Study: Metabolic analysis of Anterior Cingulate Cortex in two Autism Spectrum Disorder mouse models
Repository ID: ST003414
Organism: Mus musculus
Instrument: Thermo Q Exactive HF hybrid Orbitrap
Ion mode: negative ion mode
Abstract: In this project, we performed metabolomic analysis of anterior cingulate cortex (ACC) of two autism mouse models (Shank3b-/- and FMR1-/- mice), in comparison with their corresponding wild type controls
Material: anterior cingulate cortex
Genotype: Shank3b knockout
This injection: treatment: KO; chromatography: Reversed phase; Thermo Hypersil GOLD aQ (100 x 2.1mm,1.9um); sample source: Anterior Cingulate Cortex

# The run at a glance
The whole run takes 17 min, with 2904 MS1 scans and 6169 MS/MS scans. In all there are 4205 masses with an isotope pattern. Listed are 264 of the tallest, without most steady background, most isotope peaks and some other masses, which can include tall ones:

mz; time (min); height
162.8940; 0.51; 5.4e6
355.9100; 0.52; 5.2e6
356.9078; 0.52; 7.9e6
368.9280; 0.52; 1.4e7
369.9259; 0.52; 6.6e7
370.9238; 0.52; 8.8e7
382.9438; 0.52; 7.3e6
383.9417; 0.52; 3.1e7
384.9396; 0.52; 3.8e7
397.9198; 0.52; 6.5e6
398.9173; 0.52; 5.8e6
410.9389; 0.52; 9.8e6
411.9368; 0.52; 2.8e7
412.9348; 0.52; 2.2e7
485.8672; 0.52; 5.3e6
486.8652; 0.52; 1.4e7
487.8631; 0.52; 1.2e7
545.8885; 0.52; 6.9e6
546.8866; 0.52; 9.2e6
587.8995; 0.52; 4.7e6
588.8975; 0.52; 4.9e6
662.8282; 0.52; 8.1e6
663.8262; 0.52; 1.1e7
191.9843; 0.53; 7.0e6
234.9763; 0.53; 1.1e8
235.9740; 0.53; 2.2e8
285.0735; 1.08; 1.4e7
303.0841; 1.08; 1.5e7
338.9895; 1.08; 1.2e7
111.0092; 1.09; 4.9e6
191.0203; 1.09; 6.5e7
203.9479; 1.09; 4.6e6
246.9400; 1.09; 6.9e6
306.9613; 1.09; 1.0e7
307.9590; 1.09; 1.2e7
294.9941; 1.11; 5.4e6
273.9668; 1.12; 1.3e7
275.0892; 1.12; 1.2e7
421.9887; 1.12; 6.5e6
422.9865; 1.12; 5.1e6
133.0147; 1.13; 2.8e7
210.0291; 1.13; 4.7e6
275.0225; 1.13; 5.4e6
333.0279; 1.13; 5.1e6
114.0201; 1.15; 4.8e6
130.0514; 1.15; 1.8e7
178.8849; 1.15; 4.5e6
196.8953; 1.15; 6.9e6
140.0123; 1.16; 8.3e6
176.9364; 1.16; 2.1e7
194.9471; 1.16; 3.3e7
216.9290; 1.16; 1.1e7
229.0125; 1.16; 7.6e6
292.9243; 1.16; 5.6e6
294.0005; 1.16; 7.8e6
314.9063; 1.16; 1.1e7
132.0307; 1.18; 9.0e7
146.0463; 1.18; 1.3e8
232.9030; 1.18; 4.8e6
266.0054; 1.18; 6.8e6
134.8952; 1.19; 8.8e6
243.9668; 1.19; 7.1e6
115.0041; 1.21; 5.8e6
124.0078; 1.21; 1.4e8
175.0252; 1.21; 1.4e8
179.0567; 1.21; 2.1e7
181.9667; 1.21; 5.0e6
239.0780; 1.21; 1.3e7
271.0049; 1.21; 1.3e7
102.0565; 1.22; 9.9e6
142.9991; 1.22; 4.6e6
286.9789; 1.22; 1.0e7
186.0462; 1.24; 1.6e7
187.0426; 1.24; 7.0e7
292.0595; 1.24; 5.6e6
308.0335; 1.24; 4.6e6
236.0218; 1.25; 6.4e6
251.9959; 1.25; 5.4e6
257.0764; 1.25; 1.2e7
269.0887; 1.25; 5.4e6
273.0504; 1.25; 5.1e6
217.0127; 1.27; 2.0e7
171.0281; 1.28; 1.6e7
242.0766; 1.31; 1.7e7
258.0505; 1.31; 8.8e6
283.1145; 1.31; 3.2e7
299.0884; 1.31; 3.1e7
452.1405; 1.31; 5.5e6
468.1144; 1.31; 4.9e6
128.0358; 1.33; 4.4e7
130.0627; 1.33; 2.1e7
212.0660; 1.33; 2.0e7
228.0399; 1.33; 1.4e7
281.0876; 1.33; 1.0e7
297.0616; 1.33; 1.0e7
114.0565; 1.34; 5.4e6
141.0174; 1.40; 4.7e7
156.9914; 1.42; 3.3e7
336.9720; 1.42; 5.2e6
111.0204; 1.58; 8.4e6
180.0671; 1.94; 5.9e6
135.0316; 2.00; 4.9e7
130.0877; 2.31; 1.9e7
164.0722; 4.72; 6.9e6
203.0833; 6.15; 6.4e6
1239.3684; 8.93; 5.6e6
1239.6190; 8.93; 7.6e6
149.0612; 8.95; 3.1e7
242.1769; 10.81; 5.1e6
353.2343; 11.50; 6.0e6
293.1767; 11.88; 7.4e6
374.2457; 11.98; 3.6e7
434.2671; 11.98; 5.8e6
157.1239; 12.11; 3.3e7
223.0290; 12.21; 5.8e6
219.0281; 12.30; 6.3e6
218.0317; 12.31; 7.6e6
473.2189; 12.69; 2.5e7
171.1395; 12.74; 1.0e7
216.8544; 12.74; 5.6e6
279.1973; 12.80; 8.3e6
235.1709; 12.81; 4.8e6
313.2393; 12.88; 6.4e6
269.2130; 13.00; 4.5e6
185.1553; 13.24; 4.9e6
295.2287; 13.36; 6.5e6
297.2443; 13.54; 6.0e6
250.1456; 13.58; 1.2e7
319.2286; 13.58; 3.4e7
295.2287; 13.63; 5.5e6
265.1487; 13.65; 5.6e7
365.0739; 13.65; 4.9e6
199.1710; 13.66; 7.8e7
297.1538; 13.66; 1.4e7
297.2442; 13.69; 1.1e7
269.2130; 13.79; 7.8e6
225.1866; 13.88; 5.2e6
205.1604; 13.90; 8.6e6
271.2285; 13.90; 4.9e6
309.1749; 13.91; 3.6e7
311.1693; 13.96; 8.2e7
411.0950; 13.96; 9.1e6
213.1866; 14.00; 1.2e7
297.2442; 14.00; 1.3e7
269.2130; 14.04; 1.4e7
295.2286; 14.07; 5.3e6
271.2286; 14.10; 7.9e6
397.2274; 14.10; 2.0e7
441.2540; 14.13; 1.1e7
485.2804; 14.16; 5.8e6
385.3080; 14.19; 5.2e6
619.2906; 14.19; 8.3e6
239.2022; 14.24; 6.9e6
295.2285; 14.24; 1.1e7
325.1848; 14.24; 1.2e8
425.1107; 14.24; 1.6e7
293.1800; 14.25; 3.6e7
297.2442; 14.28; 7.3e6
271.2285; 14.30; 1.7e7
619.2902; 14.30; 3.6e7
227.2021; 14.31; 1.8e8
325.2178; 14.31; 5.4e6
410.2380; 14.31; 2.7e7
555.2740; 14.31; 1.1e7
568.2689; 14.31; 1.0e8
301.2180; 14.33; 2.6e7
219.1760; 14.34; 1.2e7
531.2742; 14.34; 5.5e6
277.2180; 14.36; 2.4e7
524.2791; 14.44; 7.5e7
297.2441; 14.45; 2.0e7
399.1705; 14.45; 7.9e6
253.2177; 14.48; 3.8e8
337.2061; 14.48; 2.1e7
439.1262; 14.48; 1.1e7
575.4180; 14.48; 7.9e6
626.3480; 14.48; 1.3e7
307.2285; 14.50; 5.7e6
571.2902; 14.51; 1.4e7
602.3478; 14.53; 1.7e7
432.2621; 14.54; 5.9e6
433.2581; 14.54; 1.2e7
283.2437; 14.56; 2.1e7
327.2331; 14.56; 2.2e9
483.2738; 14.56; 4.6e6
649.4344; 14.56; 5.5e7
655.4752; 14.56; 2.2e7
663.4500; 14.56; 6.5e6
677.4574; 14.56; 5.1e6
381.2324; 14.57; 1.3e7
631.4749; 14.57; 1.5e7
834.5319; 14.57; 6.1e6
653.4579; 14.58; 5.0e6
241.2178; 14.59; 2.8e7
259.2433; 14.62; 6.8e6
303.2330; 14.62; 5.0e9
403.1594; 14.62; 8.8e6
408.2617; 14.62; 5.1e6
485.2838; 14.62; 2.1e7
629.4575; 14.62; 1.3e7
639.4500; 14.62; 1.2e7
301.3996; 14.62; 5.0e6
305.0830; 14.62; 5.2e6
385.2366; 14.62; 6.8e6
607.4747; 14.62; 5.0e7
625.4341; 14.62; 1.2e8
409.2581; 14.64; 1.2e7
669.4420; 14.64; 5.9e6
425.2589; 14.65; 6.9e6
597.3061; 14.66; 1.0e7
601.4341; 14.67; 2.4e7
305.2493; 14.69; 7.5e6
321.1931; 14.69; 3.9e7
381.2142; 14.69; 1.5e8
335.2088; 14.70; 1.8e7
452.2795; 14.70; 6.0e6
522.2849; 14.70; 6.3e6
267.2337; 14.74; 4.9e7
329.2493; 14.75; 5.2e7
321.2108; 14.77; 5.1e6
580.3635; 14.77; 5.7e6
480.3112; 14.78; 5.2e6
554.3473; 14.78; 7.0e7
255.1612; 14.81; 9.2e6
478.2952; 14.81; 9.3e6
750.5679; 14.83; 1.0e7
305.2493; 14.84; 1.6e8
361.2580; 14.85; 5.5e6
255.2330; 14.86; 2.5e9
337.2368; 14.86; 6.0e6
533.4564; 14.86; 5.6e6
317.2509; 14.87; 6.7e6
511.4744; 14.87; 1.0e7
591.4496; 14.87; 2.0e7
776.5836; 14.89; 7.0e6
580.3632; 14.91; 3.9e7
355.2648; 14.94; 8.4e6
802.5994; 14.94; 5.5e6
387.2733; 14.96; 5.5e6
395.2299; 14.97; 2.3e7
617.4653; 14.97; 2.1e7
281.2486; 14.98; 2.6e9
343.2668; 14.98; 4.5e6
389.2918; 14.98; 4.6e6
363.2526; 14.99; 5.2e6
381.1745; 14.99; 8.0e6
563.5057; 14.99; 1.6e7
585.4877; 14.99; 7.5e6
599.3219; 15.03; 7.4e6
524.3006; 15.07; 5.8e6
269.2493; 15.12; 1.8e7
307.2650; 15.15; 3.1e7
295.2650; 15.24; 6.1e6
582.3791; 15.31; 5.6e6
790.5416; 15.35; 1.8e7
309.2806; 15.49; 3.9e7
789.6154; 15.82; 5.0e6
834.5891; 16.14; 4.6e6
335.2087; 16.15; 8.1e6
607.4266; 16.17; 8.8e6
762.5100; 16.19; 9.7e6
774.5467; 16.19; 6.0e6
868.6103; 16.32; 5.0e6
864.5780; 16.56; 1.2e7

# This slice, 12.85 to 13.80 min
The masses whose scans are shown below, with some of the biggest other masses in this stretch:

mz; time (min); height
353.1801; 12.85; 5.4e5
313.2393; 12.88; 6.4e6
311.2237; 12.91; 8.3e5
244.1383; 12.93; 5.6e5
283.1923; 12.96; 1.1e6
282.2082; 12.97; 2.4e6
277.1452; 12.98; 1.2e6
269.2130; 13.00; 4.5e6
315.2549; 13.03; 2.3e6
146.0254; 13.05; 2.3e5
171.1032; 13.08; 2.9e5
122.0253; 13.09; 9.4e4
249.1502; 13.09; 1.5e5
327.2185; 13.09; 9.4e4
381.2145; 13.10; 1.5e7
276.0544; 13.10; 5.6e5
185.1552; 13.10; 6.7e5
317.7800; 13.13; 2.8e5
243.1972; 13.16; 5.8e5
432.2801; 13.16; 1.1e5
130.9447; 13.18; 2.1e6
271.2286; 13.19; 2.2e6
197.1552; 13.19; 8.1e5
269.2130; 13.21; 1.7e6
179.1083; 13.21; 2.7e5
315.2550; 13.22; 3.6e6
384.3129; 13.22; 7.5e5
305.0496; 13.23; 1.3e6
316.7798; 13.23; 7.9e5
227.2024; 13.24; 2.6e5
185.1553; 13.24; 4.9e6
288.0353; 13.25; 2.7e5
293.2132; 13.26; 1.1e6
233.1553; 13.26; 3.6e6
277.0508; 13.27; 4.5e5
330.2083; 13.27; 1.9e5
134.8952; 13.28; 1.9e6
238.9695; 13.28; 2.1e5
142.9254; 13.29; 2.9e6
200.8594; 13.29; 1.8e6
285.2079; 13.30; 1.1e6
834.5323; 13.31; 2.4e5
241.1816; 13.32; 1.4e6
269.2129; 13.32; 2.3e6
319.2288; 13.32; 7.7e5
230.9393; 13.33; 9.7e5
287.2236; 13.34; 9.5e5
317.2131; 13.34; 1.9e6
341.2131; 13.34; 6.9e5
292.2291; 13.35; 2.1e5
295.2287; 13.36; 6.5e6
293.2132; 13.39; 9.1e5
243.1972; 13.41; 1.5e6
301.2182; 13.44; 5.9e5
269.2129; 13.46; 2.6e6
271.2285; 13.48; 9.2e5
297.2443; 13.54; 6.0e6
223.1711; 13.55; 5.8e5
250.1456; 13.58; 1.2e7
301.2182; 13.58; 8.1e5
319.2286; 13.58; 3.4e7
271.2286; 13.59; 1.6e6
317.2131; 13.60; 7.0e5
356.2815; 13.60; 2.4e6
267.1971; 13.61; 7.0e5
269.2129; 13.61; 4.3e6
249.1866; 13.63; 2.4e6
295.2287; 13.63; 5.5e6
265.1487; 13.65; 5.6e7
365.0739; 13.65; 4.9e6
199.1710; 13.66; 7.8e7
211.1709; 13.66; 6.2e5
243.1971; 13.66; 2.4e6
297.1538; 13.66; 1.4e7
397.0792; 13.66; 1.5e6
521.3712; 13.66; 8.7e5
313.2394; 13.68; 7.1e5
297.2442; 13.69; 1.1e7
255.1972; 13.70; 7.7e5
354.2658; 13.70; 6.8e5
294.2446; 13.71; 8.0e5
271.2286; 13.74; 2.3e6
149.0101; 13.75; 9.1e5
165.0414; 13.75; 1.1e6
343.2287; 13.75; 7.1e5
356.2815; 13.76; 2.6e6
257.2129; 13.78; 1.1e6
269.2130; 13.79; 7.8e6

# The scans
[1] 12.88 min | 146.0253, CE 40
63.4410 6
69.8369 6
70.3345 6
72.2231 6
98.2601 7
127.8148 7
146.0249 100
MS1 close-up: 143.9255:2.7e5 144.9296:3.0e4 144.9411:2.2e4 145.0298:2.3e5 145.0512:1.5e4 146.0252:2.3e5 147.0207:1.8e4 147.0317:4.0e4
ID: Ion formula probably C8H4NO2-. This scan alone may not settle the call.

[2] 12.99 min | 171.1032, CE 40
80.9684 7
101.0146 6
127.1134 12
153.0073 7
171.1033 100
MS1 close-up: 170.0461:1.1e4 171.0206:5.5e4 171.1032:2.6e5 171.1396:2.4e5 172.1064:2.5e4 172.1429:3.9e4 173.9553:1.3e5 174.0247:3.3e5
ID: The ion is C9H15O3-. The spectrum may be mixed.

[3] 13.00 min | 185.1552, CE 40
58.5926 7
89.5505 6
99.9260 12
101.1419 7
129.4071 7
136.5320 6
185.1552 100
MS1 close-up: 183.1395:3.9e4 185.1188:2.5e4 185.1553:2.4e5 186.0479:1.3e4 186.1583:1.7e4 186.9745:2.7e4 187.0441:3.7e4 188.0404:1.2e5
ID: Ion formula probably C11H21O2-. This scan alone may not settle the call.

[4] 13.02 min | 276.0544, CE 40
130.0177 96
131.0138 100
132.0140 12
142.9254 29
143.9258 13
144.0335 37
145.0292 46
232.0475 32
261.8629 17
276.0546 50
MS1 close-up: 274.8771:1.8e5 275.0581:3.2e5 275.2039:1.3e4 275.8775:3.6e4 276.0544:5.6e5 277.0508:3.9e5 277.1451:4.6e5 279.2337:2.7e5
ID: Candidate ion formulas, none certain: C13H11ClN3O2- 0.16.

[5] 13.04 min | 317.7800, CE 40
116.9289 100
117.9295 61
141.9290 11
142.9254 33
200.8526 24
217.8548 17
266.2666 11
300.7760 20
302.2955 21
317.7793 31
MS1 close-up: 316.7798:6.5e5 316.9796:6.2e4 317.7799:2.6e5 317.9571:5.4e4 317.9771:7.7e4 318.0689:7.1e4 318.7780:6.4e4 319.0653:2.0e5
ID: Likely inorganic or metal-containing ion. Confidence 0.80.

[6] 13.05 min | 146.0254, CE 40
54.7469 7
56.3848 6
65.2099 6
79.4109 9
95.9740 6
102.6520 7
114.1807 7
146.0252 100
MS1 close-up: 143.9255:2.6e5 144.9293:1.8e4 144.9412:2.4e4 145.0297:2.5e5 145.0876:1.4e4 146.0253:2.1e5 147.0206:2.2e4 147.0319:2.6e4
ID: Ion formula probably C8H4NO2-. This scan alone may not settle the call.

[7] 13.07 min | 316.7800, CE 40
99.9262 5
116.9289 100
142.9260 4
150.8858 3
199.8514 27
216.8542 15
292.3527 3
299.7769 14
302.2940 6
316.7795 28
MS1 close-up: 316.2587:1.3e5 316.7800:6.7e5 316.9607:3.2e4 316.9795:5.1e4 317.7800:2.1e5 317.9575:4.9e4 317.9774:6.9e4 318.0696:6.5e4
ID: Likely inorganic or metal-containing ion. Confidence 0.80.

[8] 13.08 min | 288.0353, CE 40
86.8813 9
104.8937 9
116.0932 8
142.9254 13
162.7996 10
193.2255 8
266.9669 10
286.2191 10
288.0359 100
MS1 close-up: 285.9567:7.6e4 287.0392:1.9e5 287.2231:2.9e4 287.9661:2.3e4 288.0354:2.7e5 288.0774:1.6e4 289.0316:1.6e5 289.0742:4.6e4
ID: Likely inorganic or metal-containing ion. Confidence 0.65.

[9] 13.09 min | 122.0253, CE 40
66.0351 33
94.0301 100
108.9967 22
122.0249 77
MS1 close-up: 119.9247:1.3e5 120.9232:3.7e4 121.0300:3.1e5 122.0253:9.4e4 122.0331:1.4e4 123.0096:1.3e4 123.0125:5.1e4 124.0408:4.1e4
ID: C6H4NO2-; most likely C6H5NO2 as [M-H]-. No structure assigned. Confidence 0.92.
Candidates for C6H5NO2 [M-H]-, with the chance of each:
  3-Hydroxyisonicotinaldehyde, O=Cc1ccncc1O: 11%
  4-oxo-1H-pyridine-2-carbaldehyde, O=Cc1cc(=O)cc[nH]1: 5%
  2-methylpyridine-3,4-dione, CC1=NC=CC(=O)C1=O: 4%
  5-hydroxypyridine-2-carbaldehyde, O=Cc1ccc(O)cn1: 3%
  none of these: 77%
Assigned peaks:
  122.0249 C6H4NO2- precursor
  94.0301 C5H4NO- (CO lost)
  66.0351 C4H4N- (C2O2 lost)

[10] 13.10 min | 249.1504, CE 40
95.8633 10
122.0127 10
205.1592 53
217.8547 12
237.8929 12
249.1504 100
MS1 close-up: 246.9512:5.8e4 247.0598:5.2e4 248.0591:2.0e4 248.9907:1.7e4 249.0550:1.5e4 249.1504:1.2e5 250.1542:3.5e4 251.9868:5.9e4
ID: Ion formula probably C15H21O3-.

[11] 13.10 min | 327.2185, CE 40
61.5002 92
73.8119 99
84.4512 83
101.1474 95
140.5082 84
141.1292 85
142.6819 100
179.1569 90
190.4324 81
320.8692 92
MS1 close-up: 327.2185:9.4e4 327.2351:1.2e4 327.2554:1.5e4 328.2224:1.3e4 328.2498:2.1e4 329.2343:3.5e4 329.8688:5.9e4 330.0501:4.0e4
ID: Ion formula probably C18H31O5-. Much of the strong signal is not assigned to this ion.

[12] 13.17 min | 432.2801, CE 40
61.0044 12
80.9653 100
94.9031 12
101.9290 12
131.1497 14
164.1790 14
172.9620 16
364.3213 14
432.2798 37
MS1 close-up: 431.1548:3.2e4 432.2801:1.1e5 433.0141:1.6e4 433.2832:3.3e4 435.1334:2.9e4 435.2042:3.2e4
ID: Candidate ion formulas, none certain: C22H42NO5S- 0.11.

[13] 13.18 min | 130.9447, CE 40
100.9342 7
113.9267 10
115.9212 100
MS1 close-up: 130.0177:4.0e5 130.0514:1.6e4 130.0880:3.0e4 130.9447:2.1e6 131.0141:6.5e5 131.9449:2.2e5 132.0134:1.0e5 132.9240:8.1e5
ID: Likely inorganic or metal-containing ion. Confidence 0.80.

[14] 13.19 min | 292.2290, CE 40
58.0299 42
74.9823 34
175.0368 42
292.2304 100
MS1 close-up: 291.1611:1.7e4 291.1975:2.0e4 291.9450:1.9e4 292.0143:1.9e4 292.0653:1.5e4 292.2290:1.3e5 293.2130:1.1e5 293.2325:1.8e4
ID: Ion formula probably C18H30NO2-. This scan alone may not settle the call.

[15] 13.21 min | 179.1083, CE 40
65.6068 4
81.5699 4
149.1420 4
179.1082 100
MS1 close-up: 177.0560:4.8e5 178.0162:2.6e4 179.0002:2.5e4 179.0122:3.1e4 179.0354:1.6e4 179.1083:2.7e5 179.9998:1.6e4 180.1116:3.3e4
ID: Ion formula probably C11H15O2-. This scan alone may not settle the call.

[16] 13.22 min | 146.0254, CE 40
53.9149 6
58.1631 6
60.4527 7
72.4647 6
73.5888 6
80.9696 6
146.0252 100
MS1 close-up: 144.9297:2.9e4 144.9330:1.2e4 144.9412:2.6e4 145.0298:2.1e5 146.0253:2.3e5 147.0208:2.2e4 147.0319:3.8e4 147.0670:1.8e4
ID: Ion formula probably C8H4NO2-. This scan alone may not settle the call.

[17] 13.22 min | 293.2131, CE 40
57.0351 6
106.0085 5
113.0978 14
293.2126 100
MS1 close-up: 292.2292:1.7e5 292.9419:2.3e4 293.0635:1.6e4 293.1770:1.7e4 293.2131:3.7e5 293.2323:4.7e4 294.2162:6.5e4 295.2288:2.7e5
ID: C18H29O3-; most likely C18H30O3 as [M-H]-. No structure assigned. Confidence 0.77.
Assigned peaks:
  293.2126 C18H29O3- precursor
  113.0978 C7H13O-
  57.0351 C3H5O-

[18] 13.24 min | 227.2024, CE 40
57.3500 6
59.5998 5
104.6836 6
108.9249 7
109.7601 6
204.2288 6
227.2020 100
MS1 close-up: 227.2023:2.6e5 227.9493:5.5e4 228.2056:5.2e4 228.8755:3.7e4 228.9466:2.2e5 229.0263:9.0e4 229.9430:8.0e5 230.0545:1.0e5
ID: Ion formula probably C14H27O2-. This scan alone may not settle the call.

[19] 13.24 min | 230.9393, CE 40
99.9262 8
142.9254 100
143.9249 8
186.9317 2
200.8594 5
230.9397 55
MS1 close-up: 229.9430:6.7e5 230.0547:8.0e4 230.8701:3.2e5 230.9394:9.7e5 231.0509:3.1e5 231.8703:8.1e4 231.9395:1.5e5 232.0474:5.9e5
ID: Likely inorganic or metal-containing ion. Confidence 0.80.

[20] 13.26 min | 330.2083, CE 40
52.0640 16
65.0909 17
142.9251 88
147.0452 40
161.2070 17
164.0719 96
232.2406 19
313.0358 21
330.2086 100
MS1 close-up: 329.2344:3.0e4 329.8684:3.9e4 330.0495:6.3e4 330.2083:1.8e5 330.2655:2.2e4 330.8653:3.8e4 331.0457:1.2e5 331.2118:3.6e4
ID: Tentatively the lipid FA 11:1 amide of phenylalanine (C20H29NO3, [M-H]-).

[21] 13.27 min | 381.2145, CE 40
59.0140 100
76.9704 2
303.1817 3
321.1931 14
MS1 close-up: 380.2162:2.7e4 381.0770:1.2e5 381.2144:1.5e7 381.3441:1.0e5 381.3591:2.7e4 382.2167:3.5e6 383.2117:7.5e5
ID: Precursor ion composition C17H33O9-; no structure assigned.
Assigned peaks:
  321.1931 C15H29O7- (C2H4O2 lost)
  59.0140 C2H3O2-

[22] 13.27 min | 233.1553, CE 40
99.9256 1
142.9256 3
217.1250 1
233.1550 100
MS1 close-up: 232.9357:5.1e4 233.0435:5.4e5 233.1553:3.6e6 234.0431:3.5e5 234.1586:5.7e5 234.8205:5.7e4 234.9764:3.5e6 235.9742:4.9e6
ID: Ion formula probably C15H21O2-.

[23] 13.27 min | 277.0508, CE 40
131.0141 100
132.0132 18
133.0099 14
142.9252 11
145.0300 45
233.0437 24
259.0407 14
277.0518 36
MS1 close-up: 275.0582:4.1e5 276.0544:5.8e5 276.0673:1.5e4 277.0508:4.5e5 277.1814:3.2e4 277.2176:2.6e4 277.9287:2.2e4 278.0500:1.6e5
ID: Candidate ion formulas, none certain: C9H13N2O6S- 0.85. The first would be C9H14N2O6S as [M-H]-. Assuming C9H13N2O6S-: assigned ions: 259.0407 C9H11N2O5S-, 145.0300 C9H5O2-, 132.0132 C4H6NO2S-. Mass differences fit H2O to 259.0407.

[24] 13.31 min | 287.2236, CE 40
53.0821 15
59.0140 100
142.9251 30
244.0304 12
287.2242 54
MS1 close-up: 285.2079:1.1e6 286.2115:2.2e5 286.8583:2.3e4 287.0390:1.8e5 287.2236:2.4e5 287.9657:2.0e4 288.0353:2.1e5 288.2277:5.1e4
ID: The ion is C16H31O4-. Confidence 0.94.
Assigned peaks:
  287.2242 C16H31O4- precursor
  59.0140 C2H3O2-

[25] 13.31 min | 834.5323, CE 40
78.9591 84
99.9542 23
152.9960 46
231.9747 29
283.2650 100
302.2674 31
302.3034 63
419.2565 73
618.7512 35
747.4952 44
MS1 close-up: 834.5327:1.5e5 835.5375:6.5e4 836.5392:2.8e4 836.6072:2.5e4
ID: C46H77NO10P-; most likely C46H78NO10P as [M-H]-. No structure assigned. Confidence 0.93. Likely class: Glycerophospholipids.
Assigned peaks:
  419.2565 C21H40O6P-
  283.2650 C18H35O2-
  152.9960 C3H6O5P-
  78.9591 O3P-

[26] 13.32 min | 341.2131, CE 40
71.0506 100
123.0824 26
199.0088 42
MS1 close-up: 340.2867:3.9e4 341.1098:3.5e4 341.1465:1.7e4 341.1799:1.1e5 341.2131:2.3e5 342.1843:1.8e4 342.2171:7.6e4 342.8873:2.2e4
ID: The ion is C22H29O3-. Confidence 0.93.
Assigned peaks:
  123.0824 C8H11O-
  71.0506 C4H7O-

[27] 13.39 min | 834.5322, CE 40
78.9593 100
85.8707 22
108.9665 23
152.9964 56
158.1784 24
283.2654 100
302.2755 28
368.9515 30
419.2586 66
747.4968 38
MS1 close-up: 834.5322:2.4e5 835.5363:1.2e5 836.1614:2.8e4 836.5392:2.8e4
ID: C46H77NO10P-; most likely C46H78NO10P as [M-H]-. No structure assigned. Confidence 0.96. Likely class: Glycerophospholipids.
Assigned peaks:
  747.4968 C43H72O8P- (C3H5NO2 lost)
  419.2586 C21H40O6P-
  283.2654 C18H35O2-
  152.9964 C3H6O5P-
  78.9593 O3P-

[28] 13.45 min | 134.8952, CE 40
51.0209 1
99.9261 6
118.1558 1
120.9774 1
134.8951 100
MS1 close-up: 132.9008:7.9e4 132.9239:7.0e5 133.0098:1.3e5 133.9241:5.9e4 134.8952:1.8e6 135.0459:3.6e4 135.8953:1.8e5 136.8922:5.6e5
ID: Likely inorganic or metal-containing ion. Confidence 0.65.

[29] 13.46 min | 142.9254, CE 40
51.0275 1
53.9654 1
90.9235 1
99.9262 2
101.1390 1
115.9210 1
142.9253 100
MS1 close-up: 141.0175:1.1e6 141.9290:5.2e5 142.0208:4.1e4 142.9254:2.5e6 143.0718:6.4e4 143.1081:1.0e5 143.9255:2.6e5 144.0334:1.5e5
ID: Ion formula probably C3BrN2-.

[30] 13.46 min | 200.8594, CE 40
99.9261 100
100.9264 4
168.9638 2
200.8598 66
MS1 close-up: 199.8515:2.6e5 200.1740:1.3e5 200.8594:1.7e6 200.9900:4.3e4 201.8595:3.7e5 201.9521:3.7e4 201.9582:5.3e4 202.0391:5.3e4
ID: Likely inorganic or metal-containing ion. This scan alone may not settle the call. Confidence 0.78.

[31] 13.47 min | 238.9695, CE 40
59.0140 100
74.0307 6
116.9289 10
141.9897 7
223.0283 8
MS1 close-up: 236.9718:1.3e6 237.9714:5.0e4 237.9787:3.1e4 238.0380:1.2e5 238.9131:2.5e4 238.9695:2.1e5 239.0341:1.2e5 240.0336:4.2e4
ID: Candidate ion formulas, none certain: C6H7O6S2- 0.30.

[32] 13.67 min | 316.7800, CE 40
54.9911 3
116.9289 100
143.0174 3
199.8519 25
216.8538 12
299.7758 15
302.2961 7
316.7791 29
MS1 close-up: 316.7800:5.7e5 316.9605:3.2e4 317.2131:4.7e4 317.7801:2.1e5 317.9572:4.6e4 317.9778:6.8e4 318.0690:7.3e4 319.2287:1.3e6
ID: Likely inorganic or metal-containing ion. Confidence 0.80.

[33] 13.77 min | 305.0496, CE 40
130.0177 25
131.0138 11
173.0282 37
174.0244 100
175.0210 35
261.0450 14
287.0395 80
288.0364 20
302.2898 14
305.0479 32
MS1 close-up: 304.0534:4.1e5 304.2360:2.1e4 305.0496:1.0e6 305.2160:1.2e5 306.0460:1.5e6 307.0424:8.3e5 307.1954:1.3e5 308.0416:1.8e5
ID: Candidate ion formulas, none certain: C18H10ClN2O- 0.57; C14H11FN2O3P- 0.34; C15H11ClFN2O2- 0.09. The first would be C18H11ClN2O as [M-H]-. Mass differences fit H2O to 287.0395.

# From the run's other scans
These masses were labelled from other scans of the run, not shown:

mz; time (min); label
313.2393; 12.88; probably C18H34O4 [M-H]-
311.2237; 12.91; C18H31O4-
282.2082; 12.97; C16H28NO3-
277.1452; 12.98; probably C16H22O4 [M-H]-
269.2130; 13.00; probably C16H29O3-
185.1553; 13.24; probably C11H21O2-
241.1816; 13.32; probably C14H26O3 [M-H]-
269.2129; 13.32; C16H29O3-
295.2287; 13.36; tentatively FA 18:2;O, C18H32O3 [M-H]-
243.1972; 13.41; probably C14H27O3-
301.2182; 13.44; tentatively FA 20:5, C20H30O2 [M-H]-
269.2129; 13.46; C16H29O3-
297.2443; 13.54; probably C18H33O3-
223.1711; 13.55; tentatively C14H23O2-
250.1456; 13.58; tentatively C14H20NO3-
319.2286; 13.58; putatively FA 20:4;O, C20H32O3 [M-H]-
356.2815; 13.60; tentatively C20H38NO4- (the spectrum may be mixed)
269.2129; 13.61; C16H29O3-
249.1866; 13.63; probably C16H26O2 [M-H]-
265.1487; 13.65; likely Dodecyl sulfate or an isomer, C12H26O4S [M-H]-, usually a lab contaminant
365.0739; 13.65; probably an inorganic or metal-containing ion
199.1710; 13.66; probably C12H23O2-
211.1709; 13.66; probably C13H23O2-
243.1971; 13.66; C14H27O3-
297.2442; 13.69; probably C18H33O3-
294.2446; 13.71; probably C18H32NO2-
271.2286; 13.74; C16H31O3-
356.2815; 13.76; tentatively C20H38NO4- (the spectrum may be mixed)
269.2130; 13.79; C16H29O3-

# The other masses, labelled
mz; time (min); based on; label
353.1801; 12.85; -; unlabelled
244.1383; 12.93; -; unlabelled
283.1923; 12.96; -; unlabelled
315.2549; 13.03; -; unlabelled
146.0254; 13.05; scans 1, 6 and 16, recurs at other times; tentatively C8H4NO2- (perhaps background, or a peak's tail)
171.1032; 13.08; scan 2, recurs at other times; probably C9H15O3- (the spectrum may be mixed) (perhaps background, or a peak's tail)
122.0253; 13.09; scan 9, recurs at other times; probably C6H5NO2 [M-H]- (perhaps background, or a peak's tail)
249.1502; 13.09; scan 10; tentatively C15H21O3-
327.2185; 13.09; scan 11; tentatively C18H31O5- (the spectrum may be mixed)
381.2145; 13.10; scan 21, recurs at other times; C17H33O9- (perhaps background, or a peak's tail)
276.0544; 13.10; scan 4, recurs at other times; unlabelled (perhaps background, or a peak's tail)
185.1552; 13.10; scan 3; tentatively C11H21O2-
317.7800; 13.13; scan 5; probably an inorganic or metal-containing ion
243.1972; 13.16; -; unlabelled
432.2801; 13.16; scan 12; unlabelled
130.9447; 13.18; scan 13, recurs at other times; probably an inorganic or metal-containing ion (perhaps background, or a peak's tail)
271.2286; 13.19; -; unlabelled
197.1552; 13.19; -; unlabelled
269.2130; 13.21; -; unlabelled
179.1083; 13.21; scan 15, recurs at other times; tentatively C11H15O2- (perhaps background, or a peak's tail)
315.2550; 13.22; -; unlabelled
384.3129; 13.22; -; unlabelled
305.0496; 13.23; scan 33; unlabelled
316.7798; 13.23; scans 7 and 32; probably an inorganic or metal-containing ion
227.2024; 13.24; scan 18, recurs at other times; tentatively C14H27O2- (perhaps background, or a peak's tail)
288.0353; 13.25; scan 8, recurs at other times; probably an inorganic or metal-containing ion (perhaps background, or a peak's tail)
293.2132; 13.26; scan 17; probably C18H30O3 [M-H]-
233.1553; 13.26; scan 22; tentatively C15H21O2-
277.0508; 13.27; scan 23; unlabelled
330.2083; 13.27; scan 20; tentatively FA 11:1 amide of phenylalanine, C20H29NO3 [M-H]-
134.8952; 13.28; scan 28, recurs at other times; probably an inorganic or metal-containing ion (perhaps background, or a peak's tail)
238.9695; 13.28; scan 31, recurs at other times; unlabelled (perhaps background, or a peak's tail)
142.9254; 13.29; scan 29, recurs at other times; tentatively C3BrN2- (perhaps background, or a peak's tail)
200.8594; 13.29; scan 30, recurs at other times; probably an inorganic or metal-containing ion (perhaps background, or a peak's tail)
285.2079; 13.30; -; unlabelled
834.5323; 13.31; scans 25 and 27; probably C46H78NO10P [M-H]-
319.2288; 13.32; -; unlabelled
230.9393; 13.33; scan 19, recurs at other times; probably an inorganic or metal-containing ion (perhaps background, or a peak's tail)
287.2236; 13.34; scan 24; C16H31O4-
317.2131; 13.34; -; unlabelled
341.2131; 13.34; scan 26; C22H29O3-
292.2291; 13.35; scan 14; tentatively C18H30NO2-
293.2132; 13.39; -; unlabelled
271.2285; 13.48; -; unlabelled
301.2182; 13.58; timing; probably [M-H-H2O]- of the molecule that gives 319.2286 (putatively FA 20:4;O)
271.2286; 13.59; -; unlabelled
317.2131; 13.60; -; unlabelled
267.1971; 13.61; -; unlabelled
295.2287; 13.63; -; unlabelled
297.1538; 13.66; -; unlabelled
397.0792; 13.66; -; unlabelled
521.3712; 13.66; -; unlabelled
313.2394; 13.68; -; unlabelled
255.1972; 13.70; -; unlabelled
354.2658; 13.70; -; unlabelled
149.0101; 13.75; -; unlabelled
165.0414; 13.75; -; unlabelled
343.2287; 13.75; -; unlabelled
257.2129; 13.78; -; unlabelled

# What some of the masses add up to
- At 13.58 min, 2 masses probably come from one molecule, putatively FA 20:4;O (C20H32O3): 319.2286 [M-H]- and 301.2182 [M-H-H2O]-.